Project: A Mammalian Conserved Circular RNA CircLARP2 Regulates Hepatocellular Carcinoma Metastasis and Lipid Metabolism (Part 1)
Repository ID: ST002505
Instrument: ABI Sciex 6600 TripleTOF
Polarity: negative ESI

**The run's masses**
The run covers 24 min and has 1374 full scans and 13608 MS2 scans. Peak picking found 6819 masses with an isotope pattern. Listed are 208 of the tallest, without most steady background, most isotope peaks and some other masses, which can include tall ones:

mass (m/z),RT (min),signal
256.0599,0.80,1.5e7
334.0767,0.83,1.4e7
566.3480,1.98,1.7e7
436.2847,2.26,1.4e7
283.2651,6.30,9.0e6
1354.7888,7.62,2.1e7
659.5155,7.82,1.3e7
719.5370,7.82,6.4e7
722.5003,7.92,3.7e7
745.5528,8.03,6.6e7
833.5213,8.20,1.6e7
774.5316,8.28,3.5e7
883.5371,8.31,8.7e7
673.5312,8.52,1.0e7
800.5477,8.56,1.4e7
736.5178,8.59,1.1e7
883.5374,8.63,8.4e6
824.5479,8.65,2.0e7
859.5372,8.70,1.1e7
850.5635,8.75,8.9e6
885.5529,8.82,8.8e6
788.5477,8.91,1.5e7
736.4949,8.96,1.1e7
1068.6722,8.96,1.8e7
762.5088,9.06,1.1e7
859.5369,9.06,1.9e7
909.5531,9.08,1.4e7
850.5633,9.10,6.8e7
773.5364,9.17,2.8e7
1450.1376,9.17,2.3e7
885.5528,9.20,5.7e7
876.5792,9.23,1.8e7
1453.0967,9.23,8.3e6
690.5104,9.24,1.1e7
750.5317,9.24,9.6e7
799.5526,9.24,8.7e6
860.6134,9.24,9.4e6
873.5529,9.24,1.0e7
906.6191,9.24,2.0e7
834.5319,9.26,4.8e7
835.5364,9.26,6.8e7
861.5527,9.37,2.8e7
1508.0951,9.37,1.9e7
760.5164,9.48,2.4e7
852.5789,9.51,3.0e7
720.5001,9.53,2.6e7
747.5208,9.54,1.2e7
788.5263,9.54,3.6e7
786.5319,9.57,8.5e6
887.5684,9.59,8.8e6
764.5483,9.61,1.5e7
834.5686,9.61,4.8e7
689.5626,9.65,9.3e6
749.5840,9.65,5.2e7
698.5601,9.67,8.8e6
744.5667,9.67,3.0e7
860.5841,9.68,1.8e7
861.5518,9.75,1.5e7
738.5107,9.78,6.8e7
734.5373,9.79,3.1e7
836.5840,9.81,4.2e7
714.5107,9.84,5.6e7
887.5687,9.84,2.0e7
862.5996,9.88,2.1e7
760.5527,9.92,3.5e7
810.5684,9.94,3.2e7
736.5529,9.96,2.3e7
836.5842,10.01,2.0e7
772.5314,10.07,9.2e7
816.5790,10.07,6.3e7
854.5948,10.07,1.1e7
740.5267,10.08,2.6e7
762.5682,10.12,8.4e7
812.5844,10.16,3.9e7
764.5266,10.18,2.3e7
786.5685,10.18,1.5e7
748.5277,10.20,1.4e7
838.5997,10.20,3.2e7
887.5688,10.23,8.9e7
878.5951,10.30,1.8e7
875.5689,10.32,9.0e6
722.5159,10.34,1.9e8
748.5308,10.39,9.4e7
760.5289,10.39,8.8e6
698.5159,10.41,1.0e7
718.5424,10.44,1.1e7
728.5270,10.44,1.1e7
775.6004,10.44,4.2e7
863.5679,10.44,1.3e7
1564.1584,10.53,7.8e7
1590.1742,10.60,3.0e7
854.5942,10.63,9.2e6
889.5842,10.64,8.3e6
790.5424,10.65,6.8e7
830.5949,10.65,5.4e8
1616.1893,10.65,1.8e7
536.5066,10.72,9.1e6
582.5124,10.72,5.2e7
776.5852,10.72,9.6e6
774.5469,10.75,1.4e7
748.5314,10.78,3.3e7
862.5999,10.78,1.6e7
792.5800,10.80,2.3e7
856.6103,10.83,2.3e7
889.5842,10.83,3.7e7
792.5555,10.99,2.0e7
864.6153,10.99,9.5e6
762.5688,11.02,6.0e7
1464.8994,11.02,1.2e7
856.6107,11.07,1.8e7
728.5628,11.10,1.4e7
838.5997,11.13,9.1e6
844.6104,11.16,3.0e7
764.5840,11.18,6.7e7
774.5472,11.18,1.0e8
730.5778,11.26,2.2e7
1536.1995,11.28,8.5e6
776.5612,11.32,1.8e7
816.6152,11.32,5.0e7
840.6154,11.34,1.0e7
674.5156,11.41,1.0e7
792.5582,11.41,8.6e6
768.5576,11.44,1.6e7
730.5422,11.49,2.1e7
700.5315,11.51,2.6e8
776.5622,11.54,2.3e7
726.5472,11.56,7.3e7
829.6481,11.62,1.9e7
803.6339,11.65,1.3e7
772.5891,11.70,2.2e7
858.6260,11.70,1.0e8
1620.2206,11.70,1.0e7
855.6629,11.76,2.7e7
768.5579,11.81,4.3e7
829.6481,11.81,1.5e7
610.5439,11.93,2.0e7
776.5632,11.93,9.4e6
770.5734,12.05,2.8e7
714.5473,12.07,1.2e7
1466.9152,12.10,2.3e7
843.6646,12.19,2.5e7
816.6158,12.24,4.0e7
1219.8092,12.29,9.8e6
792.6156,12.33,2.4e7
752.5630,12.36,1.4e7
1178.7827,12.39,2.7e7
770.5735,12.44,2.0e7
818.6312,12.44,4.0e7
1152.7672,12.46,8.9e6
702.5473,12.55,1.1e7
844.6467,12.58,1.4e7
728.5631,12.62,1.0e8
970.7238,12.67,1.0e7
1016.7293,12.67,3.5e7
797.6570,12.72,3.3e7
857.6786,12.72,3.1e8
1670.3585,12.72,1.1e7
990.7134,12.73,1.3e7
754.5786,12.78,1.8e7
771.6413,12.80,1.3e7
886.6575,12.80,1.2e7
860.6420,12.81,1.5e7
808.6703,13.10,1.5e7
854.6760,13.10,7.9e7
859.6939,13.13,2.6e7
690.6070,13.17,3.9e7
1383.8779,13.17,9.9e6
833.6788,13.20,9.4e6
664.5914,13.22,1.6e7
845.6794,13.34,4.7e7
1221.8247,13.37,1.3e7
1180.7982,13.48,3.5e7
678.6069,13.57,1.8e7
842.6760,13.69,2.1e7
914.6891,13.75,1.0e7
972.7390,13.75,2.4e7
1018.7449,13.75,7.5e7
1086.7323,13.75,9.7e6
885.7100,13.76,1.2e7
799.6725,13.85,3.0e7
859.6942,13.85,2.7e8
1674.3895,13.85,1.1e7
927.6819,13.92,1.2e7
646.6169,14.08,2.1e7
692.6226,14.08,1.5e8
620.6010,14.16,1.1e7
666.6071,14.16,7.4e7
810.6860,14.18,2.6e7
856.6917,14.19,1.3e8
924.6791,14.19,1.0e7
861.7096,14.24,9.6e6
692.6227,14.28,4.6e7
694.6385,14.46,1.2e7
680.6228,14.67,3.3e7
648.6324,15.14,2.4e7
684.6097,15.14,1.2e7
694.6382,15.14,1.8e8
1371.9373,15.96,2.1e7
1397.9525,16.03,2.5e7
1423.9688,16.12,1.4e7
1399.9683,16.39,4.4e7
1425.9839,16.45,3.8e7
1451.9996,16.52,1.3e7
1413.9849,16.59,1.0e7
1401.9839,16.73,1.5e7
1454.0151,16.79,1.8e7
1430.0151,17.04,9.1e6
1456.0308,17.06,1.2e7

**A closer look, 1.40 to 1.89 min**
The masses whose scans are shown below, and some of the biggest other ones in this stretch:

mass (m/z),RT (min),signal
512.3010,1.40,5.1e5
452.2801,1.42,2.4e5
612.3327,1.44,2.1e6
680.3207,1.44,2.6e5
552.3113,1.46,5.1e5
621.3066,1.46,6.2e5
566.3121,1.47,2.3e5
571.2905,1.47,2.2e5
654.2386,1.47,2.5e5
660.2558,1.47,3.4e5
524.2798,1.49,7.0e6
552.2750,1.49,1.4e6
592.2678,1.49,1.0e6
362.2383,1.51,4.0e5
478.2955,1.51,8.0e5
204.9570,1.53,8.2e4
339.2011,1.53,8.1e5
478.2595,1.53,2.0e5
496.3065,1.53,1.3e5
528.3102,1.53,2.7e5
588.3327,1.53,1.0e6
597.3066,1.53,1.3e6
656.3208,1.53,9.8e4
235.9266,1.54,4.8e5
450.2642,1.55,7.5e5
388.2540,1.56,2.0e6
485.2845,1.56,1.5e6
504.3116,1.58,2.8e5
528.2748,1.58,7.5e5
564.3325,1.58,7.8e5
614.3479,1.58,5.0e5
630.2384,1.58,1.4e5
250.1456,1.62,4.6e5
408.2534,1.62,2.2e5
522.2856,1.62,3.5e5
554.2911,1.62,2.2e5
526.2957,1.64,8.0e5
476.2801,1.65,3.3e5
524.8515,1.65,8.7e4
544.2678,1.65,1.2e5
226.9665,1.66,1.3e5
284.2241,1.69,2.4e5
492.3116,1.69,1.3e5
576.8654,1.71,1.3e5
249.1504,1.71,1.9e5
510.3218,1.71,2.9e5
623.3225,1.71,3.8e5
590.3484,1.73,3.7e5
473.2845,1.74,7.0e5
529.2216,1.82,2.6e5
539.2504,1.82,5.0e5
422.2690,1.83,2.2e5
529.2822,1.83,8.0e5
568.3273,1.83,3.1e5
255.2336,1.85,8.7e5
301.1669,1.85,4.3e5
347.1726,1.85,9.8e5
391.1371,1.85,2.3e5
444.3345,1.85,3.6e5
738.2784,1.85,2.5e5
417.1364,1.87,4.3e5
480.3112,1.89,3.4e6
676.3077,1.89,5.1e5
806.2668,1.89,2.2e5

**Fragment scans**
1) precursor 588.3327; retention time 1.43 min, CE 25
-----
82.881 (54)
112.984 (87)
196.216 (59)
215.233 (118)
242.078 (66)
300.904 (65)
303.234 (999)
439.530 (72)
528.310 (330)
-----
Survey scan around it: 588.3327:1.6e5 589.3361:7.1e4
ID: Fragments are those of a lysophosphatidylcholine. Mass fits LPC 20:4, C28H50NO7P, as [M+HCOO]-. The chain is known only by its carbons and double bonds.
Fragment ions:
- 528.310: C27H47NO7P-
- 303.234: C20H31O2-

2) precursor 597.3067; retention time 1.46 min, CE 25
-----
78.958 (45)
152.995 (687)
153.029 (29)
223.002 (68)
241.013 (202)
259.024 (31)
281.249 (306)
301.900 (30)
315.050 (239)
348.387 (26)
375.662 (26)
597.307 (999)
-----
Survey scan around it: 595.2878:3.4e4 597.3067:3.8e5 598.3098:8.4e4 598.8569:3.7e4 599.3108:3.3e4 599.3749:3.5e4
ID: Fragments are those of a lysophosphatidylinositol. Mass fits LPI 18:1, C27H51O12P, as [M-H]-.
Fragment ions:
- 597.307: C27H50O12P- precursor
- 315.050: C9H16O10P-
- 281.249: C18H33O2-
- 259.024: C6H12O9P-
- 241.013: C6H10O8P-
- 223.002: C6H8O7P-
- 152.995: C3H6O5P-

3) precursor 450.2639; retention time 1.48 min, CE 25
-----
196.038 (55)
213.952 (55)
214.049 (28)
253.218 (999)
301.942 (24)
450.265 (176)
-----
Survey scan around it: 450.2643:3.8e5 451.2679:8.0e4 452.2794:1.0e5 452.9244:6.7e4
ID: Fragments are those of a lysophosphatidylethanolamine. Mass fits LPE 16:1, C21H42NO7P, as [M-H]-. The chain is known only by its carbons and double bonds.
Fragment ions:
- 450.265: C21H41NO7P- precursor
- 253.218: C16H29O2-
- 196.038: C5H11NO5P-

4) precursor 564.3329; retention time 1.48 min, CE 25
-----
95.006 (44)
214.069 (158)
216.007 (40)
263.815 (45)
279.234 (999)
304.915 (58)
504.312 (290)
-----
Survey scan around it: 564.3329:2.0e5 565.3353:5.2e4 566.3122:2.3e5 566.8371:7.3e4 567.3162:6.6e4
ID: [M+HCOO]- of LPC 18:2, C26H50NO7P (rule-based lipid annotation). Double-bond position and branching are not determined.
Fragment ions:
- 504.312: C25H47NO7P-
- 279.234: C18H31O2-
- 216.007: C7H7NO5P-

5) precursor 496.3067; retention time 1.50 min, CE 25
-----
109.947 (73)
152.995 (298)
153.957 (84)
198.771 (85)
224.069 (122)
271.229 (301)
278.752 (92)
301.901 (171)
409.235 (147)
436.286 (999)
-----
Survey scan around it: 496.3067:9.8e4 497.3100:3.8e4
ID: Tentative composition C23H47NO8P-. This ion alone may not settle the call.

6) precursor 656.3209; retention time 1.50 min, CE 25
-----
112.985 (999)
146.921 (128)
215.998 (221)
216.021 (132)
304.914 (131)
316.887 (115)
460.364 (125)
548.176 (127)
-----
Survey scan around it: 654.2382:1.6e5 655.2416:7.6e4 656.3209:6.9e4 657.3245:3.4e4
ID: Elutes with scan 1, and together they fit one molecule, C28H50NO7P, as [M+HCOO]- there and [M+HCOO+HCOONa]- here. So this ion is probably C30H52NNaO11P-.
Fragment ions:
- 112.985: C2H2NaO4-

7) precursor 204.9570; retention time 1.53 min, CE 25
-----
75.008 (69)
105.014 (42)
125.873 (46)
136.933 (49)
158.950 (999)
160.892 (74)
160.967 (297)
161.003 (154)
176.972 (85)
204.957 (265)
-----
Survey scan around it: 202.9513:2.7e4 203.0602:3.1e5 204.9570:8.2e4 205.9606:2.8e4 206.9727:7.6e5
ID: Reads as inorganic or metal-containing ion.

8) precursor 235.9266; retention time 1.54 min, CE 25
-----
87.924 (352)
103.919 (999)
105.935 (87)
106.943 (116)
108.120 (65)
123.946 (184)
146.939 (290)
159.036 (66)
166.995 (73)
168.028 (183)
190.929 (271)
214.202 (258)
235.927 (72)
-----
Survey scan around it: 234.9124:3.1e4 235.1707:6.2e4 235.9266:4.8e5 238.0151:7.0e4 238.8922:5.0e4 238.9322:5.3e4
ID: Reads as inorganic or metal-containing ion.

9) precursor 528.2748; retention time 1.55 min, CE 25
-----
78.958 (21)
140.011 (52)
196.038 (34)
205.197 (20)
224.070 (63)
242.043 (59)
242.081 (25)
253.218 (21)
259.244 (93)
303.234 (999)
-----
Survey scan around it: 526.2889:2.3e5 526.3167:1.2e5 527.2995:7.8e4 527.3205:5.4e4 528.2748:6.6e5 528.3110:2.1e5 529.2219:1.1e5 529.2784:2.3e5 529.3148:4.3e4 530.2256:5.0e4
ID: Ion C26H43NO8P-, likely [M-H]- of C26H44NO8P; structure open. Class: Glycerophospholipids.
Candidates for C26H44NO8P [M-H]-, with the chance of each:
- CCCCCC=CCC=CCC=CCC=CCCCC(=O)OC(COC=O)COP(=O)(O)OCCN (in silico): 0.12
- CCCCCC=CCC=CCC=CCC=CCCCC(=O)OCC(COP(=O)(O)OCCN)OC=O (in silico): 0.06
- not listed: 0.82
Fragment ions:
- 303.234: C20H31O2-
- 259.244: C19H31-
- 242.043: C6H13NO7P-
- 224.070: C7H15NO5P-
- 140.011: C2H7NO4P-

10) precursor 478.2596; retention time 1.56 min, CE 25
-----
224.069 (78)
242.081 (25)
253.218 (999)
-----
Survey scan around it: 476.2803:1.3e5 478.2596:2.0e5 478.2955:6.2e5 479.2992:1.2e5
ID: Tentative formulas, best first: C22H41NO8P- 0.59. If right, neutral C22H42NO8P, [M-H]-. Under C22H41NO8P-: assigned product ions: 253.218 C16H29O2-, 224.069 C7H15NO5P-. The spectrum may be mixed.

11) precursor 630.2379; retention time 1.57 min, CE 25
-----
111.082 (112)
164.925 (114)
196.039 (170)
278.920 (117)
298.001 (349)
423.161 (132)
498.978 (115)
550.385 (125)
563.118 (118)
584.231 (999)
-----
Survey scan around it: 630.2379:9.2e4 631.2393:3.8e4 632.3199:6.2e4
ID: Precursor loses CH2O2 to 584.231.

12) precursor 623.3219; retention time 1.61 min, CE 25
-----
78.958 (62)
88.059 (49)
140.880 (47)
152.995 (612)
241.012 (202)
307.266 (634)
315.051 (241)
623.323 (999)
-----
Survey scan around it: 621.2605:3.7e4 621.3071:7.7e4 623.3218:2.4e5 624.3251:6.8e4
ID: Lipid: LPI 20:2 (C29H53O12P, [M-H]-).
Fragment ions:
- 623.323: C29H52O12P- precursor
- 307.266: C20H35O2-
- 241.012: C6H10O8P-
- 152.995: C3H6O5P-

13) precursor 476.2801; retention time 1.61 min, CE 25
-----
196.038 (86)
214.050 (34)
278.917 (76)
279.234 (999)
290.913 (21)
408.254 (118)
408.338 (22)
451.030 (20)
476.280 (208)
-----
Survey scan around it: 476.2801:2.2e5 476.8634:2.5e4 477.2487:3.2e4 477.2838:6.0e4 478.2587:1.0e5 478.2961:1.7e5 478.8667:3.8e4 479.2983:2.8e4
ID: [M-H]- of LPE 18:2, C23H44NO7P (rule-based lipid annotation). Double-bond position and branching are not determined.
Fragment ions:
- 476.280: C23H43NO7P- precursor
- 408.254: C19H39NO6P-
- 279.234: C18H31O2-
- 196.038: C5H11NO5P-

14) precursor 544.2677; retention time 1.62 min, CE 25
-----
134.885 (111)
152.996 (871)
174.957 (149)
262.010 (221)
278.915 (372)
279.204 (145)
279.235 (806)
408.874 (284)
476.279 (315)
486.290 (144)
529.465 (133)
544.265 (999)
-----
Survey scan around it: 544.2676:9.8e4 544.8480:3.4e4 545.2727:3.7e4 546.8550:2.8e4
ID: Elutes with scan 13, and together they fit one molecule, C23H44NO7P, as [M-H]- there and [M-H+HCOONa]- here. Likely the lipid LPE 18:2 (C23H44NO7P, [M-H+HCOONa]-). This ion alone may not settle the call.
Fragment ions:
- 544.265: C24H44NNaO9P- precursor
- 476.279: C23H43NO7P-
- 279.235: C18H31O2-
- 262.010: C6H10NNaO7P-

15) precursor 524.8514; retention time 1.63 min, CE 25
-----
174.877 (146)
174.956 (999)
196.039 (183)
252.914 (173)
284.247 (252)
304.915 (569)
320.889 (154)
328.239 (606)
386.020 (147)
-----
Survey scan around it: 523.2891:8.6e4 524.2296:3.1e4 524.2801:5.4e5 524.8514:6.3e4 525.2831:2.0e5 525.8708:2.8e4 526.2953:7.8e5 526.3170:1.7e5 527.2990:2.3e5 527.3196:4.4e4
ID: Reads as inorganic or metal-containing ion. The spectrum may be mixed.

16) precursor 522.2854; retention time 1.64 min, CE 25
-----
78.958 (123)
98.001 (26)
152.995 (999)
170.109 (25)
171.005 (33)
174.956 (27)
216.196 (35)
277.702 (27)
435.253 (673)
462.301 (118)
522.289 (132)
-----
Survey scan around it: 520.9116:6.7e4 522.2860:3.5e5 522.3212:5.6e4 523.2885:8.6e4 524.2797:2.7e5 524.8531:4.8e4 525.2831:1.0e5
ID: Appears at about the same time as scan 13, and the two masses fit one molecule, C23H44NO7P, as [M-H]- there and [M+HCOO]- here. So this ion is probably C24H45NO9P-.
Fragment ions:
- 522.289: C24H45NO9P- precursor
- 435.253: C21H40O7P-
- 152.995: C3H6O5P-

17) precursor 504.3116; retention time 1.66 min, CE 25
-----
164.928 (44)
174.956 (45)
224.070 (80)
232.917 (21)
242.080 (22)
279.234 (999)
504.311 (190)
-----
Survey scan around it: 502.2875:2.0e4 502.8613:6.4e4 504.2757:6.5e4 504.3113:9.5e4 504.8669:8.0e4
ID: Comes out with scan 4, whose fragments include this mass, so it may be a piece formed before the scan. Without that clue: Ion C25H47NO7P-, likely [M-H]- of C25H48NO7P; structure open. Class: Glycerophospholipids.
Candidates for C25H48NO7P [M-H]-, with the chance of each:
- CCCCCC=CCC=CCCCCCCCC(=O)OC(CO)COP(=O)(O)OCCN(C)C: 0.15
- CCCCCC=CCC=CCCCCCCCC(=O)OCC(O)COP(=O)(O)OCCN(C)C (in silico): 0.14
- not listed: 0.71
Fragment ions:
- 504.311: C25H47NO7P- precursor
- 279.234: C18H31O2-
- 224.070: C7H15NO5P-

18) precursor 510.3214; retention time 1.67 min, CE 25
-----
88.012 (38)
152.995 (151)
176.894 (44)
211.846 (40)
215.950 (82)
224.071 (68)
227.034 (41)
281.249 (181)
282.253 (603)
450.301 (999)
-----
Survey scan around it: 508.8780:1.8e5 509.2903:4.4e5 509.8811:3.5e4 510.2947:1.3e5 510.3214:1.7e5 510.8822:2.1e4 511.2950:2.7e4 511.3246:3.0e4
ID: A weak lead: LPC O-15:1, C23H48NO6P, [M+HCOO]-.
Fragment ions:
- 450.301: C22H45NO6P-
- 281.249: C18H33O2-
- 224.071: C7H15NO5P-

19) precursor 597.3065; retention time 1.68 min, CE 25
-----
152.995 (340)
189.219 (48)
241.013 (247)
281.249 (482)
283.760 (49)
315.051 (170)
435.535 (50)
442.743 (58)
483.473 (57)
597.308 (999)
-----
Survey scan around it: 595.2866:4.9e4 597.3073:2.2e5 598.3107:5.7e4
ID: [M-H]- of LPI 18:1, C27H51O12P (rule-based lipid annotation).
Fragment ions:
- 597.308: C27H50O12P- precursor
- 281.249: C18H33O2-
- 241.013: C6H10O8P-

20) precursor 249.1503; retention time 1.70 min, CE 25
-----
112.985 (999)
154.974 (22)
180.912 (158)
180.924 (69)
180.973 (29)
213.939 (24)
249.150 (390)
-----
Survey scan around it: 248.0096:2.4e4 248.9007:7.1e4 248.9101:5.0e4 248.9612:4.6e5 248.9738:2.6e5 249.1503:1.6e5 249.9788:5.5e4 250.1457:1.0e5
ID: Tentative composition C15H21O3-. The call may need more than this one scan. The spectrum may be mixed.

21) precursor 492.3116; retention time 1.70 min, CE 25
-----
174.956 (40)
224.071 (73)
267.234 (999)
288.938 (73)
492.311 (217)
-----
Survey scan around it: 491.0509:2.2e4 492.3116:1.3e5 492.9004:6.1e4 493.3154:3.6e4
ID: Ion C24H47NO7P-, likely [M-H]- of C24H48NO7P; structure open. Class: Glycerophospholipids.
Candidates for C24H48NO7P [M-H]-, with the chance of each:
- CCCCCCCC=CCCCCCCCC(=O)OCC(O)COP(=O)(O)OCCN(C)C (in silico): 0.10
- CCCCCCC1CC1CCCCCCCC(=O)OCC(O)COP(=O)(O)OCCN(C)C (in silico): 0.05
- not listed: 0.85
Fragment ions:
- 492.311: C24H47NO7P- precursor
- 267.234: C17H31O2-
- 224.071: C7H15NO5P-

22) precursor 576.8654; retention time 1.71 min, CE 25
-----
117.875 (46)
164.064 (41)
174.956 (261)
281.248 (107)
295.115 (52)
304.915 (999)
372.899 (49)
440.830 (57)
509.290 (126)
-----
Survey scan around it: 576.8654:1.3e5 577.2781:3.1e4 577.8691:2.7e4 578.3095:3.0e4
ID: Reads as inorganic or metal-containing ion.

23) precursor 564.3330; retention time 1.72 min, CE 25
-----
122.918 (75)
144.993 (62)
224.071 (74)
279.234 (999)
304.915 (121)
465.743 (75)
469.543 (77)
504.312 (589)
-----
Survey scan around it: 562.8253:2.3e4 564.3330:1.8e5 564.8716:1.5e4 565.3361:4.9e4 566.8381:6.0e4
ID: [M+HCOO]- of LPC 18:2, C26H50NO7P (rule-based lipid annotation). Double-bond position and branching are not determined.
Fragment ions:
- 504.312: C25H47NO7P-
- 279.234: C18H31O2-
- 224.071: C7H15NO5P-

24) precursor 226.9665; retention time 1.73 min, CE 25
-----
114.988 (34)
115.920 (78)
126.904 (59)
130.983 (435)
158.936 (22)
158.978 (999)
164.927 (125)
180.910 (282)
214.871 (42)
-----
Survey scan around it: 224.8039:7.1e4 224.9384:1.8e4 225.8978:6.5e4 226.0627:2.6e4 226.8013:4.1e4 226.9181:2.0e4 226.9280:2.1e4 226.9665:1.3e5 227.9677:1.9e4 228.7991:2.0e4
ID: Reads as inorganic or metal-containing ion.

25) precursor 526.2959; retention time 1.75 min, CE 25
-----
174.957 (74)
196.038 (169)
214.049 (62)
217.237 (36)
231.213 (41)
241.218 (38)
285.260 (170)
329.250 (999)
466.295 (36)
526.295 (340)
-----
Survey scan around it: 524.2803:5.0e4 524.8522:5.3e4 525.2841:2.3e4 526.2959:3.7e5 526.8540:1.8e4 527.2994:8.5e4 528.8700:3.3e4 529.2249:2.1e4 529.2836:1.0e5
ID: Level 3: LPE 22:5 | C27H46NO7P | [M-H]-. Double-bond position and branching are not determined.
Fragment ions:
- 526.295: C27H45NO7P- precursor
- 329.250: C22H33O2-
- 285.260: C21H33-
- 231.213: C17H27-
- 214.049: C5H13NO6P-

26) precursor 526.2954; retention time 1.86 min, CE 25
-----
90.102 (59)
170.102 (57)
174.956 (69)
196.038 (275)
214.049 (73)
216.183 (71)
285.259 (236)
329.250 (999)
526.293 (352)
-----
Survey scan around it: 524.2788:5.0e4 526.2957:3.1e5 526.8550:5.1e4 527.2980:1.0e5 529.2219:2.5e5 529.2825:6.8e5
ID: lysophosphatidylethanolamine; LPE 22:5; C27H46NO7P; [M-H]-.
Fragment ions:
- 526.293: C27H45NO7P- precursor
- 329.250: C22H33O2-
- 285.259: C21H33-
- 214.049: C5H13NO6P-
- 196.038: C5H11NO5P-

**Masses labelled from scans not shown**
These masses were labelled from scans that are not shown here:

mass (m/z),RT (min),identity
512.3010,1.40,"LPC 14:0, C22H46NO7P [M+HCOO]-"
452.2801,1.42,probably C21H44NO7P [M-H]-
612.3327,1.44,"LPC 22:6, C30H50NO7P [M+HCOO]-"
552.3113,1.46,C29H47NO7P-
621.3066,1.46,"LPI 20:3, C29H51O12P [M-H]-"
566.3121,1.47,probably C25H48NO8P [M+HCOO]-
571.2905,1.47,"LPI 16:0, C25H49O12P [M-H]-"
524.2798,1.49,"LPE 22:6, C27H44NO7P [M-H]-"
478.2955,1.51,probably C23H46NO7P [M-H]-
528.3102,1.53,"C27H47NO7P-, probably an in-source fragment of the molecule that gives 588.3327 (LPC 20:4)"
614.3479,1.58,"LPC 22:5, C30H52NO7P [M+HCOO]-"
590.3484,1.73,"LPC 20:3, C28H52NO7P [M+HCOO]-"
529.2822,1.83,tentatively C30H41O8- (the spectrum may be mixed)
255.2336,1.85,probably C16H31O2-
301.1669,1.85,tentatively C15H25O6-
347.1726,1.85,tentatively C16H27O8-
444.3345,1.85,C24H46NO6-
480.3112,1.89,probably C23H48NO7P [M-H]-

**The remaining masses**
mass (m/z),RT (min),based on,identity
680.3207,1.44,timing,probably [M+HCOO+HCOONa]- of the molecule that gives 612.3327 (LPC 22:6)
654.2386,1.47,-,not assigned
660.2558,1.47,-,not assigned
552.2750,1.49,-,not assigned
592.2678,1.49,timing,probably [M-H+HCOONa]- of the molecule that gives 524.2798 (LPE 22:6)
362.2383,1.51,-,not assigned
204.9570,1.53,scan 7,probably an inorganic or metal-containing ion
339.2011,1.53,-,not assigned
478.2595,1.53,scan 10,not assigned
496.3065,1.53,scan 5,tentatively C23H47NO8P-
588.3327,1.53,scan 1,"LPC 20:4, C28H50NO7P [M+HCOO]-"
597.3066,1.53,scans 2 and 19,"LPI 18:1, C27H51O12P [M-H]-"
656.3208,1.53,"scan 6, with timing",probably [M+HCOO+HCOONa]- of the molecule that gives 588.3327 (LPC 20:4)
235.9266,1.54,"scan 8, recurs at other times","probably an inorganic or metal-containing ion (perhaps background, or a peak's tail)"
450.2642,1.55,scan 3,"LPE 16:1, C21H42NO7P [M-H]-"
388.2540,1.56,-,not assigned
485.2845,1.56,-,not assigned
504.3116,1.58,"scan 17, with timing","C25H47NO7P-, probably an in-source fragment of the molecule that gives 564.3325 (LPC 18:2)"
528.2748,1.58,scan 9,probably C26H44NO8P [M-H]-
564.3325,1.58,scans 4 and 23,"LPC 18:2, C26H50NO7P [M+HCOO]-"
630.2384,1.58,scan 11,not assigned
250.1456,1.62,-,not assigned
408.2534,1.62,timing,probably an in-source fragment of the molecule that gives 476.2801 (LPE 18:2)
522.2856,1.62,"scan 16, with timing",probably [M+HCOO]- of the molecule that gives 476.2801 (LPE 18:2)
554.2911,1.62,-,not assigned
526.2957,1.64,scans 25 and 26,"LPE 22:5, C27H46NO7P [M-H]-"
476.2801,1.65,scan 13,"LPE 18:2, C23H44NO7P [M-H]-"
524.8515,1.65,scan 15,probably an inorganic or metal-containing ion
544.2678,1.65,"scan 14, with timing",probably [M-H+HCOONa]- of the molecule that gives 476.2801 (LPE 18:2)
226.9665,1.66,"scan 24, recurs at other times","probably an inorganic or metal-containing ion (perhaps background, or a peak's tail)"
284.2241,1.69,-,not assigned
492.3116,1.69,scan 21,probably C24H48NO7P [M-H]-
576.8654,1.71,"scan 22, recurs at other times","probably an inorganic or metal-containing ion (perhaps background, or a peak's tail)"
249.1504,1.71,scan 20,tentatively C15H21O3- (the spectrum may be mixed)
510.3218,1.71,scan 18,"tentatively LPC O-15:1, C23H48NO6P [M+HCOO]-"
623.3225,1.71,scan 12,"LPI 20:2, C29H53O12P [M-H]-"
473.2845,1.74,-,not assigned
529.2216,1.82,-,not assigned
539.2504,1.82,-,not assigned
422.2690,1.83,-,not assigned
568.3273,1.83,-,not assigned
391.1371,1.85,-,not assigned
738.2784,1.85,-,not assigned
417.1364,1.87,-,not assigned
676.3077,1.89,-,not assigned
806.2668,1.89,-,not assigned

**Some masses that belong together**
- At 1.44 min, 2 masses probably come from one molecule, LPC 22:6 (C30H50NO7P): 612.3327 [M+HCOO]- and 680.3207 [M+HCOO+HCOONa]-.
- At 1.49 min, 2 masses probably come from one molecule, LPE 22:6 (C27H44NO7P): 524.2798 [M-H]- and 592.2678 [M-H+HCOONa]-.
- At 1.53 min, 3 masses probably come from one molecule, LPC 20:4 (C28H50NO7P): 588.3327 [M+HCOO]-, 656.3208 [M+HCOO+HCOONa]- and 528.3102 fragment.
- At 1.58 min, 2 masses probably come from one molecule, LPC 18:2 (C26H50NO7P): 564.3325 [M+HCOO]- and 504.3116 fragment.
- At 1.65 min, 4 masses probably come from one molecule, LPE 18:2 (C23H44NO7P): 476.2801 [M-H]-, 522.2856 [M+HCOO]-, 544.2678 [M-H+HCOONa]- and 408.2534 fragment.